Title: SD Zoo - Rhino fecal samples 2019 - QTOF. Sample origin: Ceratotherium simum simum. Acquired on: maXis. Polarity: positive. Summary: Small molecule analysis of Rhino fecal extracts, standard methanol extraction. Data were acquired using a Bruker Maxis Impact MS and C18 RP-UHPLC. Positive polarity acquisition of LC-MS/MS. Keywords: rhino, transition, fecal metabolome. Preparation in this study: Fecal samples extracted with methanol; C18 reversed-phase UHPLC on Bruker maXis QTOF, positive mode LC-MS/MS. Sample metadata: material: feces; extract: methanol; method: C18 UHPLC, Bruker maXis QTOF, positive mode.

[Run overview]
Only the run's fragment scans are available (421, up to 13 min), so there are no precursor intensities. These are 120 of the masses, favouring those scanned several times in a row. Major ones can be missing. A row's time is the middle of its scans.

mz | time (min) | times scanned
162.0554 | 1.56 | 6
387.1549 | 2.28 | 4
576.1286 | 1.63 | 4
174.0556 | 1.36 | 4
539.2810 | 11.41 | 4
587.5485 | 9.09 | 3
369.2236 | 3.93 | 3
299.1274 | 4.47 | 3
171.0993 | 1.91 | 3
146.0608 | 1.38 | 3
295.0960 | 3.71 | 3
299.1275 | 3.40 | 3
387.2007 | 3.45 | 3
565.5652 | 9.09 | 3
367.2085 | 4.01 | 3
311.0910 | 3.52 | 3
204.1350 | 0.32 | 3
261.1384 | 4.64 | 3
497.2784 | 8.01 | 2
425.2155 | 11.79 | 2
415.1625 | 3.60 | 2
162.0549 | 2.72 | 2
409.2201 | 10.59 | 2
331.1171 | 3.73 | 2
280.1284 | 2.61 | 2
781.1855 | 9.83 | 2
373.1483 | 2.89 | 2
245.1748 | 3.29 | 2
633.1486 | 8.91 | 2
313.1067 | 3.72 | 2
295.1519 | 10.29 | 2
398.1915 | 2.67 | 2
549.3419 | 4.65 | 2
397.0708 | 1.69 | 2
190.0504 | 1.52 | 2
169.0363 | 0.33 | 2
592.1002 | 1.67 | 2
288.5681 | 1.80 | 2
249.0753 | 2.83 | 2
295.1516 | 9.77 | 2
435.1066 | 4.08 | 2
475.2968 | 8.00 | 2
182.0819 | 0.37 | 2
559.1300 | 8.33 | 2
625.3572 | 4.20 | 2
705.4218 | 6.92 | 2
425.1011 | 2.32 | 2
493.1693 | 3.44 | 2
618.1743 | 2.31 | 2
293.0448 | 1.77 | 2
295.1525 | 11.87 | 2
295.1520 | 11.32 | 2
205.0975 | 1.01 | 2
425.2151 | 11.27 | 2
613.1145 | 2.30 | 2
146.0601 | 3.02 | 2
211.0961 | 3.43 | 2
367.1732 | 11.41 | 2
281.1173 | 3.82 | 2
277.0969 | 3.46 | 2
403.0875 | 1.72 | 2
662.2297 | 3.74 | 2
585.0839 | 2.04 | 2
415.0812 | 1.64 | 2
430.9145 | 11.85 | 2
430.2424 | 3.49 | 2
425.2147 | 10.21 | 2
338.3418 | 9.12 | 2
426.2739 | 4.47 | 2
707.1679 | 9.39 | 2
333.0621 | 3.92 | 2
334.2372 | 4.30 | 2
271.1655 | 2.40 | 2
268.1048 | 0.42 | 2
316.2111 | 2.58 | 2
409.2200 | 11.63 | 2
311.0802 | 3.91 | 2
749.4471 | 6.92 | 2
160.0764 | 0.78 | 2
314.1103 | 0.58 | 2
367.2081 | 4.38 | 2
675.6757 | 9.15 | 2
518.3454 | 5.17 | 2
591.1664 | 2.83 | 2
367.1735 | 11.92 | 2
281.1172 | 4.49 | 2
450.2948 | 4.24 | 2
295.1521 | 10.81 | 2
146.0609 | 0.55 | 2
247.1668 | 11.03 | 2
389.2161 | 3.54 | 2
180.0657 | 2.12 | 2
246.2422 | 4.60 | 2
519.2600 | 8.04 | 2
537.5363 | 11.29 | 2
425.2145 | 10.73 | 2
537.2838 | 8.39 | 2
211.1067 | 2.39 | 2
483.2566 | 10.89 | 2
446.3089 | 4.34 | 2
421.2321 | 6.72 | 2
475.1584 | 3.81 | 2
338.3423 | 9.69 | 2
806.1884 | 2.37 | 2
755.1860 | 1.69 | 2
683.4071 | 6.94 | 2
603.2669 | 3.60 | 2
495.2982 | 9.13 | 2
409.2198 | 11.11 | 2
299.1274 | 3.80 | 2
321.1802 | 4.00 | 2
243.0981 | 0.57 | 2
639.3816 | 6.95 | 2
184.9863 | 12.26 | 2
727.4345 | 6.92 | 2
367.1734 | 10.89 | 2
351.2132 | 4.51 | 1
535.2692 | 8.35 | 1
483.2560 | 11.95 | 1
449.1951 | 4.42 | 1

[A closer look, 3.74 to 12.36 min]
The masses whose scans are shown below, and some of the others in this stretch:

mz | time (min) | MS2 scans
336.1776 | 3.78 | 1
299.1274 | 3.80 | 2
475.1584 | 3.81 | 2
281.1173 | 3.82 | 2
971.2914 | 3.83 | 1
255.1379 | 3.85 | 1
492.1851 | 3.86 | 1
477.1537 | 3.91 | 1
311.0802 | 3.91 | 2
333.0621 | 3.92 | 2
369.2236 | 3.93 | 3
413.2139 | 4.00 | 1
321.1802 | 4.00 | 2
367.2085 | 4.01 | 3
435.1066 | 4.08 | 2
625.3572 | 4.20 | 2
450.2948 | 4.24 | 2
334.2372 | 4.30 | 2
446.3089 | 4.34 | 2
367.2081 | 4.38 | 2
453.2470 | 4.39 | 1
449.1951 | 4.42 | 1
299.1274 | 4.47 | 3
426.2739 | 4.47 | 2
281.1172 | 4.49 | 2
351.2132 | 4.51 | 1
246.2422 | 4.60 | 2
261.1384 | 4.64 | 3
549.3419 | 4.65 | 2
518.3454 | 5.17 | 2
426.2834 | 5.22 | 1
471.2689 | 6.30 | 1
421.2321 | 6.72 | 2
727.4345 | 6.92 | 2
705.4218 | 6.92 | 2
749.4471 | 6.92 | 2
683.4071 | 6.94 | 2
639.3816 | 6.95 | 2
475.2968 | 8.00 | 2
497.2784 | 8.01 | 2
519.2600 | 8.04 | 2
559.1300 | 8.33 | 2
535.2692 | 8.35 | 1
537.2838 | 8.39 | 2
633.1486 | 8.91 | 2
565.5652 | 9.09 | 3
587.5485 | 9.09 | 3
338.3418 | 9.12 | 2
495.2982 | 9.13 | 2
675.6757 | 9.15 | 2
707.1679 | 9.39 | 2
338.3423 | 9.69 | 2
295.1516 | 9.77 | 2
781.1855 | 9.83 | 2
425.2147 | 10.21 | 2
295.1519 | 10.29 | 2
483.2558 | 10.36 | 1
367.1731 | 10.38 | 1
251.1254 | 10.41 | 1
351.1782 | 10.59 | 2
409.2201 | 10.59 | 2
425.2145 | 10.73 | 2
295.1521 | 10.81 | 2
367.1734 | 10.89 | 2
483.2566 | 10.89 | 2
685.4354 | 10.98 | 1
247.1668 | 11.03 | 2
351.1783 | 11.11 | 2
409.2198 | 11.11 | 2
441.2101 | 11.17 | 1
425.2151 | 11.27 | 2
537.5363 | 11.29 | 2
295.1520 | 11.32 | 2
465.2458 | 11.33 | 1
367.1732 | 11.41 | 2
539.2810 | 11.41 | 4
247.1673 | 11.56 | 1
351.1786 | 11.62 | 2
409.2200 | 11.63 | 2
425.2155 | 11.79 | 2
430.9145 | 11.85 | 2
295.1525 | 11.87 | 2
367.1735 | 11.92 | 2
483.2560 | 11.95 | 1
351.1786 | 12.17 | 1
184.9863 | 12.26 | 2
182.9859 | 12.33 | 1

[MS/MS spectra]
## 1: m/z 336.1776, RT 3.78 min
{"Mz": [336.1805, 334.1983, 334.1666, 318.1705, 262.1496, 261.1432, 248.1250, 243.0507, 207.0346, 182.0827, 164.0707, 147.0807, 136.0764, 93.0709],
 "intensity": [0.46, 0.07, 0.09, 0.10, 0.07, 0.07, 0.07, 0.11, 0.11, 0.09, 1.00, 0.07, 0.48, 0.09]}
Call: Low-mass fragments fit 93.0709 C7H9+. No formula scored well. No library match.

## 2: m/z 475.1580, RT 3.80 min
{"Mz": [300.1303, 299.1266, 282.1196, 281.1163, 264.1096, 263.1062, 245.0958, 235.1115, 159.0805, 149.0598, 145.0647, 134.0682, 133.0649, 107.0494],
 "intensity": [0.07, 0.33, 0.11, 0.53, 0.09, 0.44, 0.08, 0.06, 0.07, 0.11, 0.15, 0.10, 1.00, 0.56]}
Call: C24H27O10+; most likely C24H26O10 as [M+H]+. No structure assigned. Class: Lignan glycosides.
Peaks:
- 107.0494 = C7H7O+
- 133.0649 = C9H9O+
- 145.0647 = C10H9O+
- 149.0598 = C9H9O2+
- 159.0805 = C11H11O+
- 235.1115 = C17H15O+
- 245.0958 = C18H13O+
- 263.1062 = C18H15O2+
- 281.1163 = C18H17O3+
- 299.1266 = C18H19O4+
Chance of each structure for C24H26O10 [M+H]+:
- Enterolactone 3''-glucuronide, O=C1OCC(Cc2cccc(OC3OC(C(=O)O)C(O)C(O)C3O)c2)C1Cc1cccc(O)c1, p=0.36
- Enterolactone 3'-glucuronide, O=C1OCC(Cc2cccc(O)c2)C1Cc1cccc(OC2OC(C(=O)O)C(O)C(O)C2O)c1, p=0.32
- not listed, p=0.32

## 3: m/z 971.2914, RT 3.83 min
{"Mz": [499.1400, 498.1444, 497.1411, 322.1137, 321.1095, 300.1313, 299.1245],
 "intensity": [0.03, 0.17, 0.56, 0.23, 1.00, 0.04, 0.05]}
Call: Comes out with scan 2, and together they fit one molecule, C24H26O10, as [M+H]+ there and [2M+Na]+ here. The ion is then C48H52NaO20+.
Peaks:
- 299.1245 = C16H20NaO4+
- 321.1095 = C18H18NaO4+

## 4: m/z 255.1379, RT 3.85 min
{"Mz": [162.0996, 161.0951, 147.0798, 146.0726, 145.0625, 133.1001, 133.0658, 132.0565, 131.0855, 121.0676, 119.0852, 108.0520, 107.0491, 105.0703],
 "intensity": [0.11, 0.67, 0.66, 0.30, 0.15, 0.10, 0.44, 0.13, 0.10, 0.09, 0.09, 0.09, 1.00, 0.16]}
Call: Ion formula C17H19O2+; adduct and structure open.
Peaks:
- 105.0703 = C8H9+
- 107.0491 = C7H7O+
- 119.0852 = C9H11+
- 131.0855 = C10H11+
- 132.0565 = C9H8O+•
- 133.0658 = C9H9O+
- 146.0726 = C10H10O+•
- 147.0798 = C10H11O+

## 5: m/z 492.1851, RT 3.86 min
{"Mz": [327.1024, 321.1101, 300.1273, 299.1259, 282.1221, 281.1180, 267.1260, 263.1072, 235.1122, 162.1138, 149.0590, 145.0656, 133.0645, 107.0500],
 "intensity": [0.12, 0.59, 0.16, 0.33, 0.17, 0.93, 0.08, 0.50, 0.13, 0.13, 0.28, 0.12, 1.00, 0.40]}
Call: Appears at about the same time as scan 2, and together they fit one molecule, C24H26O10, as [M+H]+ there and [M+NH4]+ here. [M+NH4]+ of C24H26O10; a weak lead is Enterolactone 3''-glucuronide, O=C1OCC(Cc2cccc(OC3OC(C(=O)O)C(O)C(O)C3O)c2)C1Cc1cccc(O)c1 or something close to it. Class: Lignan glycosides.
Peaks:
- 107.0500 = C7H7O+
- 133.0645 = C9H9O+
- 145.0656 = C10H9O+
- 149.0590 = C9H9O2+
- 162.1138 = C7H16NO3+
- 235.1122 = C17H15O+
- 263.1072 = C18H15O2+
- 281.1180 = C18H17O3+
- 327.1024 = C22H15O3+
Chance of each structure for C24H26O10 [M+NH4]+:
- Enterolactone 3''-glucuronide, O=C1OCC(Cc2cccc(OC3OC(C(=O)O)C(O)C(O)C3O)c2)C1Cc1cccc(O)c1, p=0.25
- Enterolactone 3'-glucuronide, O=C1OCC(Cc2cccc(O)c2)C1Cc1cccc(OC2OC(C(=O)O)C(O)C(O)C2O)c1, p=0.24
- not listed, p=0.51

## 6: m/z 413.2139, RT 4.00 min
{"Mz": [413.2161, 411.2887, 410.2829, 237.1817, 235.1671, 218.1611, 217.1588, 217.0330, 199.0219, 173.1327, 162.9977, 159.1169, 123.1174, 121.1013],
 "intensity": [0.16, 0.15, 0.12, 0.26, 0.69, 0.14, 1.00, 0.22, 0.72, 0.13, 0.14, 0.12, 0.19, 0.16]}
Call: Mass differences fit C6H8O6 to 237.1817. Low-mass fragments fit 173.1327 C13H17+, 159.1169 C12H15+, 123.1174 C9H15+, 121.1013 C9H13+. No formula scored well. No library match.

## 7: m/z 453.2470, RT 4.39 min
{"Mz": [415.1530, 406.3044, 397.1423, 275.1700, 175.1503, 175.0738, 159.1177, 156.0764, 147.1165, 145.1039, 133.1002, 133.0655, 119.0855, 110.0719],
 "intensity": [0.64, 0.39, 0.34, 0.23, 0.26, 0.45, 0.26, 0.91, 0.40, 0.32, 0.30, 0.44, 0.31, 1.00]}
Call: Low-mass fragments fit 159.1177 C12H15+, 119.0855 C9H11+. No formula scored well. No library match.

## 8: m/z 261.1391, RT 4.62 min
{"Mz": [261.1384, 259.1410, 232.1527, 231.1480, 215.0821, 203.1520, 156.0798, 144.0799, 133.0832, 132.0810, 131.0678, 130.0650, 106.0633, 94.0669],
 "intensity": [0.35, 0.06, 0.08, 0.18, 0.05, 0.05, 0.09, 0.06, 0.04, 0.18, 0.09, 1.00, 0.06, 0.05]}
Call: Low-mass fragments fit 130.0650 C9H8N+. Possible markers: 130.0650 (indole methylene). Formula candidates: C18H17N2+ 0.33. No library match.

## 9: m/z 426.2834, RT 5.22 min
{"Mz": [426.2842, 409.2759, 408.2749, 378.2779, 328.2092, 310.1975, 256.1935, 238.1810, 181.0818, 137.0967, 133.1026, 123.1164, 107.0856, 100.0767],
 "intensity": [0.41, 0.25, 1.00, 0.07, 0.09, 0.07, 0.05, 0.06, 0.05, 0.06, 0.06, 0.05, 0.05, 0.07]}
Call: C23H40NO6+; most likely C23H39NO6 as [M+H]+. No structure assigned.
Peaks:
- 100.0767 = C5H10NO+
- 107.0856 = C8H11+
- 123.1164 = C9H15+
- 133.1026 = C10H13+
- 137.0967 = C9H13O+
- 238.1810 = C14H24NO2+
- 408.2749 = C23H38NO5+ loss of H2O
- 426.2842 = C23H40NO6+ precursor
Chance of each structure for C23H39NO6 [M+H]+:
- Prostaglandin E2 serinol amide, CCCCCC(O)C=CC1C(O)CC(=O)C1CC=CCCCC(=O)NC(CO)CO, p=0.45
- not listed, p=0.55

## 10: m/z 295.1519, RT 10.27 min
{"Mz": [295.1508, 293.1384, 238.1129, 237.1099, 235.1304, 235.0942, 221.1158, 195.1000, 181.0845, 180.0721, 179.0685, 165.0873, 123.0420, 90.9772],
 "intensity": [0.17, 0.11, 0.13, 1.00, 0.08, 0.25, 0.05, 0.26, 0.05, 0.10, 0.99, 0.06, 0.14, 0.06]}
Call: Ion formula probably C14H24NaO5+.
Peaks:
- 123.0420 = C5H8NaO2+
- 179.0685 = C8H12NaO3+
- 181.0845 = C8H14NaO3+
- 195.1000 = C9H16NaO3+
- 221.1158 = C11H18NaO3+ loss of C3H6O2
- 235.0942 = C11H16NaO4+ loss of C3H8O
- 235.1304 = C12H20NaO3+ loss of C2H4O2
- 237.1099 = C11H18NaO4+ loss of C3H6O
- 295.1508 = C14H24NaO5+ precursor
Chance of each structure for C14H24O5 [M+Na]+:
- 1,2-bis[(4S)-2,2-dimethyl-1,3-dioxolan-4-yl]but-3-en-2-ol, C=CC(O)(CC1COC(C)(C)O1)C1COC(C)(C)O1, p=0.16
- not listed, p=0.84

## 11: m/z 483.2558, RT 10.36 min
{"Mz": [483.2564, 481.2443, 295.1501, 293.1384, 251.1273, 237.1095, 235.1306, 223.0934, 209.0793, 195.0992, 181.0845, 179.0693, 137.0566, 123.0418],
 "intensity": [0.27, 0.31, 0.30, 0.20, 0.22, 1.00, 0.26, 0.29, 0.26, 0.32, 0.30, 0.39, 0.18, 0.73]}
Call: Ion formula probably C23H40NaO9+. This scan alone may not settle the call.
Peaks:
- 123.0418 = C5H8NaO2+
- 137.0566 = C6H10NaO2+
- 179.0693 = C8H12NaO3+
- 181.0845 = C8H14NaO3+
- 195.0992 = C9H16NaO3+
- 209.0793 = C9H14NaO4+
- 223.0934 = C10H16NaO4+
- 235.1306 = C12H20NaO3+
- 237.1095 = C11H18NaO4+
- 293.1384 = C14H22NaO5+
- 483.2564 = C23H40NaO9+ precursor

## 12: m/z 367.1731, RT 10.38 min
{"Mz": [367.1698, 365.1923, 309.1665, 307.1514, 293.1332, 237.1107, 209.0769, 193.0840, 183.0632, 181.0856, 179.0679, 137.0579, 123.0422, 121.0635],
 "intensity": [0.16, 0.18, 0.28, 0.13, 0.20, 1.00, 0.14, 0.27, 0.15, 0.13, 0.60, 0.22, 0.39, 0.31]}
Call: C17H28NaO7+; most likely C17H28O7 as [M+Na]+. No structure assigned. This scan alone may not settle the call.
Peaks:
- 121.0635 = C6H10NaO+
- 123.0422 = C5H8NaO2+
- 137.0579 = C6H10NaO2+
- 179.0679 = C8H12NaO3+
- 181.0856 = C10H13O3+
- 183.0632 = C7H12NaO4+
- 193.0840 = C9H14NaO3+
- 237.1107 = C11H18NaO4+
- 307.1514 = C15H24NaO5+ loss of C2H4O2
- 309.1665 = C15H26NaO5+ loss of C2H2O2
- 367.1698 = C17H28NaO7+ precursor

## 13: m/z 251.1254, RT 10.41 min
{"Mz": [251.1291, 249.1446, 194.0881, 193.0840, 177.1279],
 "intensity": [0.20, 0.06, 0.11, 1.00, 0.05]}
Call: Ion formula probably C12H20NaO4+.
Peaks:
- 177.1279 = C12H17O+
- 193.0840 = C9H14NaO3+ loss of C3H6O
- 251.1291 = C12H20NaO4+ precursor

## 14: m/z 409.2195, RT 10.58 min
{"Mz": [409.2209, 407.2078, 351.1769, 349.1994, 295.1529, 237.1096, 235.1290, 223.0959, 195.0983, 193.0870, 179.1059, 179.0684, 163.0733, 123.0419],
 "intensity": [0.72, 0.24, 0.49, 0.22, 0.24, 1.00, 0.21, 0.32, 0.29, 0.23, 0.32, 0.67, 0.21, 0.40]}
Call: Ion formula probably C20H34NaO7+. The call may need more than this one scan.
Peaks:
- 123.0419 = C5H8NaO2+
- 163.0733 = C8H12NaO2+
- 179.0684 = C8H12NaO3+
- 193.0870 = C11H13O3+
- 195.0983 = C9H16NaO3+
- 237.1096 = C11H18NaO4+
- 349.1994 = C18H30NaO5+ loss of C2H4O2
- 351.1769 = C17H28NaO6+ loss of C3H6O
- 409.2209 = C20H34NaO7+ precursor

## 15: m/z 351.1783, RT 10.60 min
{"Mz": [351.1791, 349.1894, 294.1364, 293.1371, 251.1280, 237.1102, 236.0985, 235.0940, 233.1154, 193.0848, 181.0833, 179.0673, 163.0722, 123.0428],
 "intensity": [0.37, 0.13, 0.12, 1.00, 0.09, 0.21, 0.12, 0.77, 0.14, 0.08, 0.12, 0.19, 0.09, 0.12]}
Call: C17H28NaO6+; most likely C17H28O6 as [M+Na]+. No structure assigned.
Peaks:
- 123.0428 = C5H8NaO2+
- 179.0673 = C8H12NaO3+
- 181.0833 = C8H14NaO3+
- 193.0848 = C9H14NaO3+
- 233.1154 = C12H18NaO3+
- 235.0940 = C11H16NaO4+
- 237.1102 = C11H18NaO4+
- 251.1280 = C14H19O4+
- 351.1791 = C17H28NaO6+ precursor

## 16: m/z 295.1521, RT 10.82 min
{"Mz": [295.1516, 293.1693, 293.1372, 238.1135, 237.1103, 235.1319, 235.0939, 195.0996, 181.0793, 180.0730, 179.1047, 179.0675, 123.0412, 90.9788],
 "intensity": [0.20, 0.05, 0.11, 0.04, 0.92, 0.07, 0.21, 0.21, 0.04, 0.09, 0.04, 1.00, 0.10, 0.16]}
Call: Ion formula probably C14H24NaO5+.
Peaks:
- 90.9788 = C3NaO2+
- 123.0412 = C5H8NaO2+
- 179.0675 = C8H12NaO3+
- 179.1047 = C9H16NaO2+
- 195.0996 = C9H16NaO3+
- 235.0939 = C11H16NaO4+ loss of C3H8O
- 235.1319 = C12H20NaO3+ loss of C2H4O2
- 237.1103 = C11H18NaO4+ loss of C3H6O
- 295.1516 = C14H24NaO5+ precursor
Chance of each structure for C14H24O5 [M+Na]+:
- 1,2-bis[(4S)-2,2-dimethyl-1,3-dioxolan-4-yl]but-3-en-2-ol, C=CC(O)(CC1COC(C)(C)O1)C1COC(C)(C)O1, p=0.16
- not listed, p=0.84

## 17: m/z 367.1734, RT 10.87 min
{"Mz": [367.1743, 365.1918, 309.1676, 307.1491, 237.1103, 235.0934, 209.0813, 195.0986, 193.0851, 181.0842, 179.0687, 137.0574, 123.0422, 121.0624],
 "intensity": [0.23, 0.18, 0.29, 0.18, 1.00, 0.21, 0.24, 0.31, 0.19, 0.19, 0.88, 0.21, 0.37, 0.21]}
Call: C17H28NaO7+; most likely C17H28O7 as [M+Na]+. No structure assigned. This scan alone may not settle the call.
Peaks:
- 121.0624 = C6H10NaO+
- 123.0422 = C5H8NaO2+
- 137.0574 = C6H10NaO2+
- 179.0687 = C8H12NaO3+
- 181.0842 = C8H14NaO3+
- 195.0986 = C9H16NaO3+
- 209.0813 = C11H13O4+
- 235.0934 = C11H16NaO4+
- 237.1103 = C11H18NaO4+
- 309.1676 = C15H26NaO5+ loss of C2H2O2
- 367.1743 = C17H28NaO7+ precursor

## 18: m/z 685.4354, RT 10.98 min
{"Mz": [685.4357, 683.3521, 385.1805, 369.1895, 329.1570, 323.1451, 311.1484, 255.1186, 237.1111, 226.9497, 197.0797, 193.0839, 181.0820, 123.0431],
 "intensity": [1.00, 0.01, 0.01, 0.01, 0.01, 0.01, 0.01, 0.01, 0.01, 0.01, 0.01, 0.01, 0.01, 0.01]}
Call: Ion formula C42H63NaO4P+; adduct and structure open. This ion alone may not settle the call.

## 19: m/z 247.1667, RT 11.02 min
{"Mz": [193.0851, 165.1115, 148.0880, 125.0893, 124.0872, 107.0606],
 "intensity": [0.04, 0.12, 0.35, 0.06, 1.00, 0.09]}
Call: Ion formula probably C12H19N6+.
Peaks:
- 107.0606 = C6H7N2+
- 124.0872 = C6H10N3+
- 148.0880 = C8H10N3+ loss of C4H9N3

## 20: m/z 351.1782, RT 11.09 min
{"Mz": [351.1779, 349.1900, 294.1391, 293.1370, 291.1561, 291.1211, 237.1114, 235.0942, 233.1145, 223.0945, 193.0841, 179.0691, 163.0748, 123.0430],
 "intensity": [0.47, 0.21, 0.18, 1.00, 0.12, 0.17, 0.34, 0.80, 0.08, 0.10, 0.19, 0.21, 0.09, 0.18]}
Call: C17H28NaO6+; most likely C17H28O6 as [M+Na]+. No structure assigned.
Peaks:
- 123.0430 = C5H8NaO2+
- 163.0748 = C10H11O2+
- 179.0691 = C8H12NaO3+
- 193.0841 = C9H14NaO3+
- 223.0945 = C10H16NaO4+
- 233.1145 = C12H18NaO3+
- 235.0942 = C11H16NaO4+
- 291.1211 = C14H20NaO5+ loss of C3H8O
- 291.1561 = C15H24NaO4+ loss of C2H4O2
- 293.1370 = C14H22NaO5+ loss of C3H6O
- 351.1779 = C17H28NaO6+ precursor

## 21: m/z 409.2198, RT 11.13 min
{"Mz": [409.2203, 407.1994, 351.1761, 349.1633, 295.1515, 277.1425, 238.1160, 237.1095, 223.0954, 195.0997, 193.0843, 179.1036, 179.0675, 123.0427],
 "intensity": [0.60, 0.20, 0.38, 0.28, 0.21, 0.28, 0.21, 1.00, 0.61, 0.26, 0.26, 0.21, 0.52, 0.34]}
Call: Ion formula probably C20H34NaO7+. The call may need more than this one scan.
Peaks:
- 123.0427 = C5H8NaO2+
- 179.0675 = C8H12NaO3+
- 179.1036 = C9H16NaO2+
- 193.0843 = C9H14NaO3+
- 195.0997 = C9H16NaO3+
- 223.0954 = C10H16NaO4+
- 237.1095 = C11H18NaO4+
- 277.1425 = C14H22NaO4+
- 295.1515 = C14H24NaO5+
- 349.1633 = C17H26NaO6+ loss of C3H8O
- 409.2203 = C20H34NaO7+ precursor

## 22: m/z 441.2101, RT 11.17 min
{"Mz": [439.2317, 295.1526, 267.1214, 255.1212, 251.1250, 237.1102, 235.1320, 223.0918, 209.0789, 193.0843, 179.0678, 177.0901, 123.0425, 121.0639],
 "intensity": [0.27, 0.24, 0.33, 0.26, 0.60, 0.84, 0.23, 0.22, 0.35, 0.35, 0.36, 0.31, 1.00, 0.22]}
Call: C20H34NaO9+; most likely C20H34O9 as [M+Na]+. No structure assigned. This scan alone may not settle the call.
Peaks:
- 121.0639 = C6H10NaO+
- 123.0425 = C5H8NaO2+
- 177.0901 = C9H14NaO2+
- 179.0678 = C8H12NaO3+
- 193.0843 = C9H14NaO3+
- 209.0789 = C9H14NaO4+
- 237.1102 = C11H18NaO4+
- 251.1250 = C12H20NaO4+
- 255.1212 = C11H20NaO5+
- 267.1214 = C12H20NaO5+
- 295.1526 = C14H24NaO5+

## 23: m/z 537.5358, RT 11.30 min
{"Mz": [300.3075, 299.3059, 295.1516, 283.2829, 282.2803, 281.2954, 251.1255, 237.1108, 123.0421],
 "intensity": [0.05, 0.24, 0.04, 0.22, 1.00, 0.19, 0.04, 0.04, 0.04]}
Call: C34H69N2O2+; most likely C34H68N2O2 as [M+H]+. No structure assigned. This scan alone may not settle the call.
Peaks:
- 281.2954 = C18H37N2+
- 282.2803 = C18H36NO+
- 299.3059 = C18H39N2O+
Chance of each structure for C34H68N2O2 [M+H]+:
- N-[2-(hexadecanoylamino)ethyl]hexadecanamide, CCCCCCCCCCCCCCCC(=O)NCCNC(=O)CCCCCCCCCCCCCCC, p=0.16
- 2-hexyl-N-[2-(2-hexyldecanoylamino)ethyl]decanamide, CCCCCCCCC(CCCCCC)C(=O)NCCNC(=O)C(CCCCCC)CCCCCCCC, p=0.03
- not listed, p=0.81

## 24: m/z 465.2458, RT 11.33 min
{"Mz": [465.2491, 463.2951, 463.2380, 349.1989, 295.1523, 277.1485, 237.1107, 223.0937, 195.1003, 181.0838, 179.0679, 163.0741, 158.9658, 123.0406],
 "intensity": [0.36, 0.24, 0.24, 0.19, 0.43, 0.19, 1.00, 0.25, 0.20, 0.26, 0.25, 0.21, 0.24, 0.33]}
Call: Ion formula probably C23H38NaO8+. The call may need more than this one scan.
Peaks:
- 163.0741 = C8H12NaO2+
- 179.0679 = C8H12NaO3+
- 181.0838 = C8H14NaO3+
- 195.1003 = C9H16NaO3+
- 223.0937 = C10H16NaO4+
- 237.1107 = C11H18NaO4+
- 295.1523 = C14H24NaO5+
- 349.1989 = C18H30NaO5+
- 465.2491 = C23H38NaO8+ precursor

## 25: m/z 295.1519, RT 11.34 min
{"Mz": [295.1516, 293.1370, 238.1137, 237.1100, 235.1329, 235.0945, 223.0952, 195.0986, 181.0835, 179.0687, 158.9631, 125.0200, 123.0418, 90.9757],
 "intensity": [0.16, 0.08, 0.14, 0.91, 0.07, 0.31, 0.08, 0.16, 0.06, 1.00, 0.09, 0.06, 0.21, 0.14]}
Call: Ion formula probably C14H24NaO5+.
Peaks:
- 123.0418 = C5H8NaO2+
- 179.0687 = C8H12NaO3+
- 181.0835 = C8H14NaO3+
- 195.0986 = C9H16NaO3+
- 223.0952 = C10H16NaO4+ loss of C4H8O
- 235.0945 = C11H16NaO4+ loss of C3H8O
- 237.1100 = C11H18NaO4+ loss of C3H6O
- 295.1516 = C14H24NaO5+ precursor
Chance of each structure for C14H24O5 [M+Na]+:
- 1,2-bis[(4S)-2,2-dimethyl-1,3-dioxolan-4-yl]but-3-en-2-ol, C=CC(O)(CC1COC(C)(C)O1)C1COC(C)(C)O1, p=0.16
- not listed, p=0.84

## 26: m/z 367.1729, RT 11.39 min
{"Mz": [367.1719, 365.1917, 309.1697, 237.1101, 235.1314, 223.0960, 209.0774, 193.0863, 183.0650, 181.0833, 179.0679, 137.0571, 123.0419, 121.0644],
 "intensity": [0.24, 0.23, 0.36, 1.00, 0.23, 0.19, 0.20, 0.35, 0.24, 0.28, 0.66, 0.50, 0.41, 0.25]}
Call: C17H28NaO7+; most likely C17H28O7 as [M+Na]+. No structure assigned.
Peaks:
- 121.0644 = C8H9O+
- 123.0419 = C5H8NaO2+
- 137.0571 = C6H10NaO2+
- 179.0679 = C8H12NaO3+
- 181.0833 = C8H14NaO3+
- 183.0650 = C9H11O4+
- 193.0863 = C11H13O3+
- 235.1314 = C12H20NaO3+
- 237.1101 = C11H18NaO4+
- 367.1719 = C17H28NaO7+ precursor

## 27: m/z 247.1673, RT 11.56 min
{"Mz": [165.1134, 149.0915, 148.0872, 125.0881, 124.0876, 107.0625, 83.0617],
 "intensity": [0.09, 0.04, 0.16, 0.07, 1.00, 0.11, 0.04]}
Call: Ion formula probably C12H19N6+.
Peaks:
- 83.0617 = C4H7N2+
- 124.0876 = C6H10N3+
- 148.0872 = C8H10N3+ loss of C4H9N3
- 165.1134 = C8H13N4+ loss of C4H6N2

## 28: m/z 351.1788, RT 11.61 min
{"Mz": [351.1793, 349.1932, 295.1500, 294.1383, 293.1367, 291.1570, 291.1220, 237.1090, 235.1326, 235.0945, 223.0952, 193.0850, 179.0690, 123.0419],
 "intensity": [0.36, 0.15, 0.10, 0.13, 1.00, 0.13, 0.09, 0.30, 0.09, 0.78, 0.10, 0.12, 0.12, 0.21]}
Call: C17H28NaO6+; most likely C17H28O6 as [M+Na]+. No structure assigned.
Peaks:
- 123.0419 = C5H8NaO2+
- 179.0690 = C8H12NaO3+
- 193.0850 = C9H14NaO3+
- 223.0952 = C10H16NaO4+
- 235.0945 = C11H16NaO4+
- 237.1090 = C11H18NaO4+
- 291.1220 = C14H20NaO5+ loss of C3H8O
- 291.1570 = C15H24NaO4+ loss of C2H4O2
- 293.1367 = C14H22NaO5+ loss of C3H6O
- 351.1793 = C17H28NaO6+ precursor

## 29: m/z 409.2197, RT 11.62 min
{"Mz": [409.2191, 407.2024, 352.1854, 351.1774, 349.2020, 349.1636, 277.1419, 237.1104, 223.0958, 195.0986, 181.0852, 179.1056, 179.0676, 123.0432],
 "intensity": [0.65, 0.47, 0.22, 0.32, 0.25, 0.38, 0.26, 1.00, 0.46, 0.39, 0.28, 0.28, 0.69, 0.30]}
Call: Ion formula probably C20H34NaO7+. This scan alone may not settle the call.
Peaks:
- 123.0432 = C5H8NaO2+
- 179.0676 = C8H12NaO3+
- 179.1056 = C9H16NaO2+
- 195.0986 = C9H16NaO3+
- 237.1104 = C11H18NaO4+
- 277.1419 = C14H22NaO4+
- 349.1636 = C17H26NaO6+ loss of C3H8O
- 351.1774 = C17H28NaO6+ loss of C3H6O
- 409.2191 = C20H34NaO7+ precursor

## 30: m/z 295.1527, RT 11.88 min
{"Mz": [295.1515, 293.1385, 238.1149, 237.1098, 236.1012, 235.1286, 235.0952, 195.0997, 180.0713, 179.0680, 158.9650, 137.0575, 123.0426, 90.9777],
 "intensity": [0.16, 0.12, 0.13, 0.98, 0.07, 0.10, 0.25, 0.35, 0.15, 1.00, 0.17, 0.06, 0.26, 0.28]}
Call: Ion formula probably C14H24NaO5+.
Peaks:
- 123.0426 = C5H8NaO2+
- 137.0575 = C6H10NaO2+
- 179.0680 = C8H12NaO3+
- 195.0997 = C9H16NaO3+
- 235.0952 = C11H16NaO4+ loss of C3H8O
- 237.1098 = C11H18NaO4+ loss of C3H6O
- 295.1515 = C14H24NaO5+ precursor
Chance of each structure for C14H24O5 [M+Na]+:
- 1,2-bis[(4S)-2,2-dimethyl-1,3-dioxolan-4-yl]but-3-en-2-ol, C=CC(O)(CC1COC(C)(C)O1)C1COC(C)(C)O1, p=0.16
- not listed, p=0.84

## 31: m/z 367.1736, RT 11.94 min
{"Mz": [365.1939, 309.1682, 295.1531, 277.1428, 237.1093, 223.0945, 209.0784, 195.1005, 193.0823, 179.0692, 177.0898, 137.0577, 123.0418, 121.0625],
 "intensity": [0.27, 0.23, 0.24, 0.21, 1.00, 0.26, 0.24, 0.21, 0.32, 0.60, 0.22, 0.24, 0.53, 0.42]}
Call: C17H28NaO7+; most likely C17H28O7 as [M+Na]+. No structure assigned. This scan alone may not settle the call.
Peaks:
- 121.0625 = C6H10NaO+
- 123.0418 = C5H8NaO2+
- 137.0577 = C6H10NaO2+
- 177.0898 = C9H14NaO2+
- 179.0692 = C8H12NaO3+
- 195.1005 = C9H16NaO3+
- 209.0784 = C9H14NaO4+
- 223.0945 = C10H16NaO4+
- 237.1093 = C11H18NaO4+
- 309.1682 = C15H26NaO5+ loss of C2H2O2

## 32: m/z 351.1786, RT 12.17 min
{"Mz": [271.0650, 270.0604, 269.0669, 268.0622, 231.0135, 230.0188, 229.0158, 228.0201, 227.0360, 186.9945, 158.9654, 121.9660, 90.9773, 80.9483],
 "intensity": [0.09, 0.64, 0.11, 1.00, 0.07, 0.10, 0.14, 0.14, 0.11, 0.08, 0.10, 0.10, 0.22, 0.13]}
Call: Ion formula probably C17H28NaO6+. This scan alone may not settle the call. Much of the strong signal is not assigned to this ion.

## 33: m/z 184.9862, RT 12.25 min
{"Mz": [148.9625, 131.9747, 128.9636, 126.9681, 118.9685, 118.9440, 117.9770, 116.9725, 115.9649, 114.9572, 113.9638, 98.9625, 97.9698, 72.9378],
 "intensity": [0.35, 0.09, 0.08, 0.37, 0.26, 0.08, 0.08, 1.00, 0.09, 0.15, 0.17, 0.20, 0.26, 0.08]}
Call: Likely inorganic or metal-containing ion.

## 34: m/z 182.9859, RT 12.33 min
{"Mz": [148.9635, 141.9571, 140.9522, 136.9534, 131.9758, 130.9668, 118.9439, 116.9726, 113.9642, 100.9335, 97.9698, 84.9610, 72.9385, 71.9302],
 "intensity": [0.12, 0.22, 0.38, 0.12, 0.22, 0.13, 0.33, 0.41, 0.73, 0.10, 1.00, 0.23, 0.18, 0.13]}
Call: Likely inorganic or metal-containing ion.

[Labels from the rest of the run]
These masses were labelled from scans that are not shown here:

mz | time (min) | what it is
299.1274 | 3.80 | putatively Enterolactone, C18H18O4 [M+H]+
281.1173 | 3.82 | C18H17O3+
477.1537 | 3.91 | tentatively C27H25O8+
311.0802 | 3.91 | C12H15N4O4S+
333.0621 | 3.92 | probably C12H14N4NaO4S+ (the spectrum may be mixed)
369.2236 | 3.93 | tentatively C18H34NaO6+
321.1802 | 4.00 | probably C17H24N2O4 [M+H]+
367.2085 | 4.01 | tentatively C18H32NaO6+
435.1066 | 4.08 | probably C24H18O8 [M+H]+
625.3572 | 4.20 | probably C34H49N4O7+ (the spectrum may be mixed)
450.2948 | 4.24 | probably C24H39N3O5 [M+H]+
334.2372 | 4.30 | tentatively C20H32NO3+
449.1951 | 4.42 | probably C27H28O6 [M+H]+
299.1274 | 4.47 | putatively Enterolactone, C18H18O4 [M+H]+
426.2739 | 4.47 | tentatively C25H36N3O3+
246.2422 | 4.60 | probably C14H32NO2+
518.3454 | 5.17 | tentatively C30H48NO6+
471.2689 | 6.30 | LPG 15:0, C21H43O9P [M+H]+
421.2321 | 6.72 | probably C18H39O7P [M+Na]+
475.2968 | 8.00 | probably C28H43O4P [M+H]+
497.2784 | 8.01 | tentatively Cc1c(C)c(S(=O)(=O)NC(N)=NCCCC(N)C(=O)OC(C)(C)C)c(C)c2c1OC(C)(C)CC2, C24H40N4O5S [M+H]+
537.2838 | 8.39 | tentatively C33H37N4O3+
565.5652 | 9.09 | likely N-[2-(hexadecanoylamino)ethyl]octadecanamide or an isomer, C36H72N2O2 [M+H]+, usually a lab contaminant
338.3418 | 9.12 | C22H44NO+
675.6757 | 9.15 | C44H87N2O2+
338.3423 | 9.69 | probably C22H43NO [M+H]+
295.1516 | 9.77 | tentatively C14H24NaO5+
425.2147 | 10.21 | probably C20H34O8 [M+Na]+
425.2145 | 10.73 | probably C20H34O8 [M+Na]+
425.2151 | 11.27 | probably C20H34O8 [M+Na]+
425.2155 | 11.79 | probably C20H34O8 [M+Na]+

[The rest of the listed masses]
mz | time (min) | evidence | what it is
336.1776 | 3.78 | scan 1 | no label
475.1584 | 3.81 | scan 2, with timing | probably [M+H]+ of the molecule that gives 492.1851 (tentatively Enterolactone 3''-glucuronide or an isomer)
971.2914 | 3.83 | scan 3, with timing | probably [2M+Na]+ of the molecule that gives 492.1851 (tentatively Enterolactone 3''-glucuronide or an isomer)
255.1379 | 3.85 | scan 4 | C17H19O2+
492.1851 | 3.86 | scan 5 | tentatively Enterolactone 3''-glucuronide or an isomer, C24H26O10 [M+NH4]+
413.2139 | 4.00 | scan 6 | no label
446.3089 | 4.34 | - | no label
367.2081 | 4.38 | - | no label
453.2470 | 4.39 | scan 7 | no label
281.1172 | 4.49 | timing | probably [M+H-H2O]+ of the molecule that gives 299.1274 (putatively Enterolactone)
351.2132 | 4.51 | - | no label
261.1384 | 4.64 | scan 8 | no label
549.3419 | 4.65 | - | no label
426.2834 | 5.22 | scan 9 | probably C23H39NO6 [M+H]+
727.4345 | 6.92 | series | probably an ethoxylated polymer, in a series with steps of C2H4O
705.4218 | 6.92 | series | probably an ethoxylated polymer, in a series with steps of C2H4O
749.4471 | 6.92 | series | probably an ethoxylated polymer, in a series with steps of C2H4O
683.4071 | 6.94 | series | probably an ethoxylated polymer, in a series with steps of C2H4O
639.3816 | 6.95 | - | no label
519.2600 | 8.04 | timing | probably [M+Na]+ of the molecule that gives 497.2784 (C24H40N4O5S)
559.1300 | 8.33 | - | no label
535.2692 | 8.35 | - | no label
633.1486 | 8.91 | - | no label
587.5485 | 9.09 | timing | probably [M+Na]+ of the molecule that gives 565.5652 (likely N-[2-(hexadecanoylamino)ethyl]octadecanamide or an isomer), usually a lab contaminant
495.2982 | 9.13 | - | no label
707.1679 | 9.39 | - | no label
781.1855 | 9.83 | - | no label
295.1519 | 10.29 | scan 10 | tentatively C14H24NaO5+
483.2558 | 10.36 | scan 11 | tentatively C23H40NaO9+
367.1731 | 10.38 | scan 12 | probably C17H28O7 [M+Na]+
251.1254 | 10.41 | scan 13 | tentatively C12H20NaO4+
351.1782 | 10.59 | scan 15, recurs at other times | probably C17H28O6 [M+Na]+ (perhaps background, or a peak's tail)
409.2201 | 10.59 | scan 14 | tentatively C20H34NaO7+
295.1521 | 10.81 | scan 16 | tentatively C14H24NaO5+
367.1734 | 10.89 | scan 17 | probably C17H28O7 [M+Na]+
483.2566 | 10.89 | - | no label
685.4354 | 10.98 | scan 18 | probably C42H63NaO4P+
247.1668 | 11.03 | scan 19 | tentatively C12H19N6+
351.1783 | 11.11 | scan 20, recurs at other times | probably C17H28O6 [M+Na]+ (perhaps background, or a peak's tail)
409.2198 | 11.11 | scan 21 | tentatively C20H34NaO7+
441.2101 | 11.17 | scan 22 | probably C20H34O9 [M+Na]+
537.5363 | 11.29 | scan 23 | probably C34H68N2O2 [M+H]+
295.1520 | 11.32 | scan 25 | tentatively C14H24NaO5+
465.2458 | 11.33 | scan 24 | tentatively C23H38NaO8+
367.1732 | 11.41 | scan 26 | probably C17H28O7 [M+Na]+
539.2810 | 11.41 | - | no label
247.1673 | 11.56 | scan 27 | tentatively C12H19N6+
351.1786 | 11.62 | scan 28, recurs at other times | probably C17H28O6 [M+Na]+ (perhaps background, or a peak's tail)
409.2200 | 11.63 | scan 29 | tentatively C20H34NaO7+
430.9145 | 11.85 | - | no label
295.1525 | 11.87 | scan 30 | tentatively C14H24NaO5+
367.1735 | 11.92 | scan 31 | probably C17H28O7 [M+Na]+
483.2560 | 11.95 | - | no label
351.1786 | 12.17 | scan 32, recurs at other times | tentatively C17H28NaO6+ (the spectrum may be mixed) (perhaps background, or a peak's tail)
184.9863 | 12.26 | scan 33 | probably an inorganic or metal-containing ion
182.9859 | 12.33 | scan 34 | probably an inorganic or metal-containing ion

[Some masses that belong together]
- At 3.86 min, 3 masses probably come from one molecule, tentatively Enterolactone 3''-glucuronide or an isomer (C24H26O10): 492.1851 [M+NH4]+, 475.1584 [M+H]+ and 971.2914 [2M+Na]+.
- At 4.47 min, 2 masses probably come from one molecule, putatively Enterolactone (C18H18O4): 299.1274 [M+H]+ and 281.1172 [M+H-H2O]+.
- At 8.01 min, 2 masses probably come from one molecule, tentatively Cc1c(C)c(S(=O)(=O)NC(N)=NCCCC(N)C(=O)OC(C)(C)C)c(C)c2c1OC(C)(C)CC2 (C24H40N4O5S): 497.2784 [M+H]+ and 519.2600 [M+Na]+.
- At 9.09 min, 2 masses probably come from one molecule, likely N-[2-(hexadecanoylamino)ethyl]octadecanamide or an isomer (C36H72N2O2), usually a lab contaminant: 565.5652 [M+H]+ and 587.5485 [M+Na]+.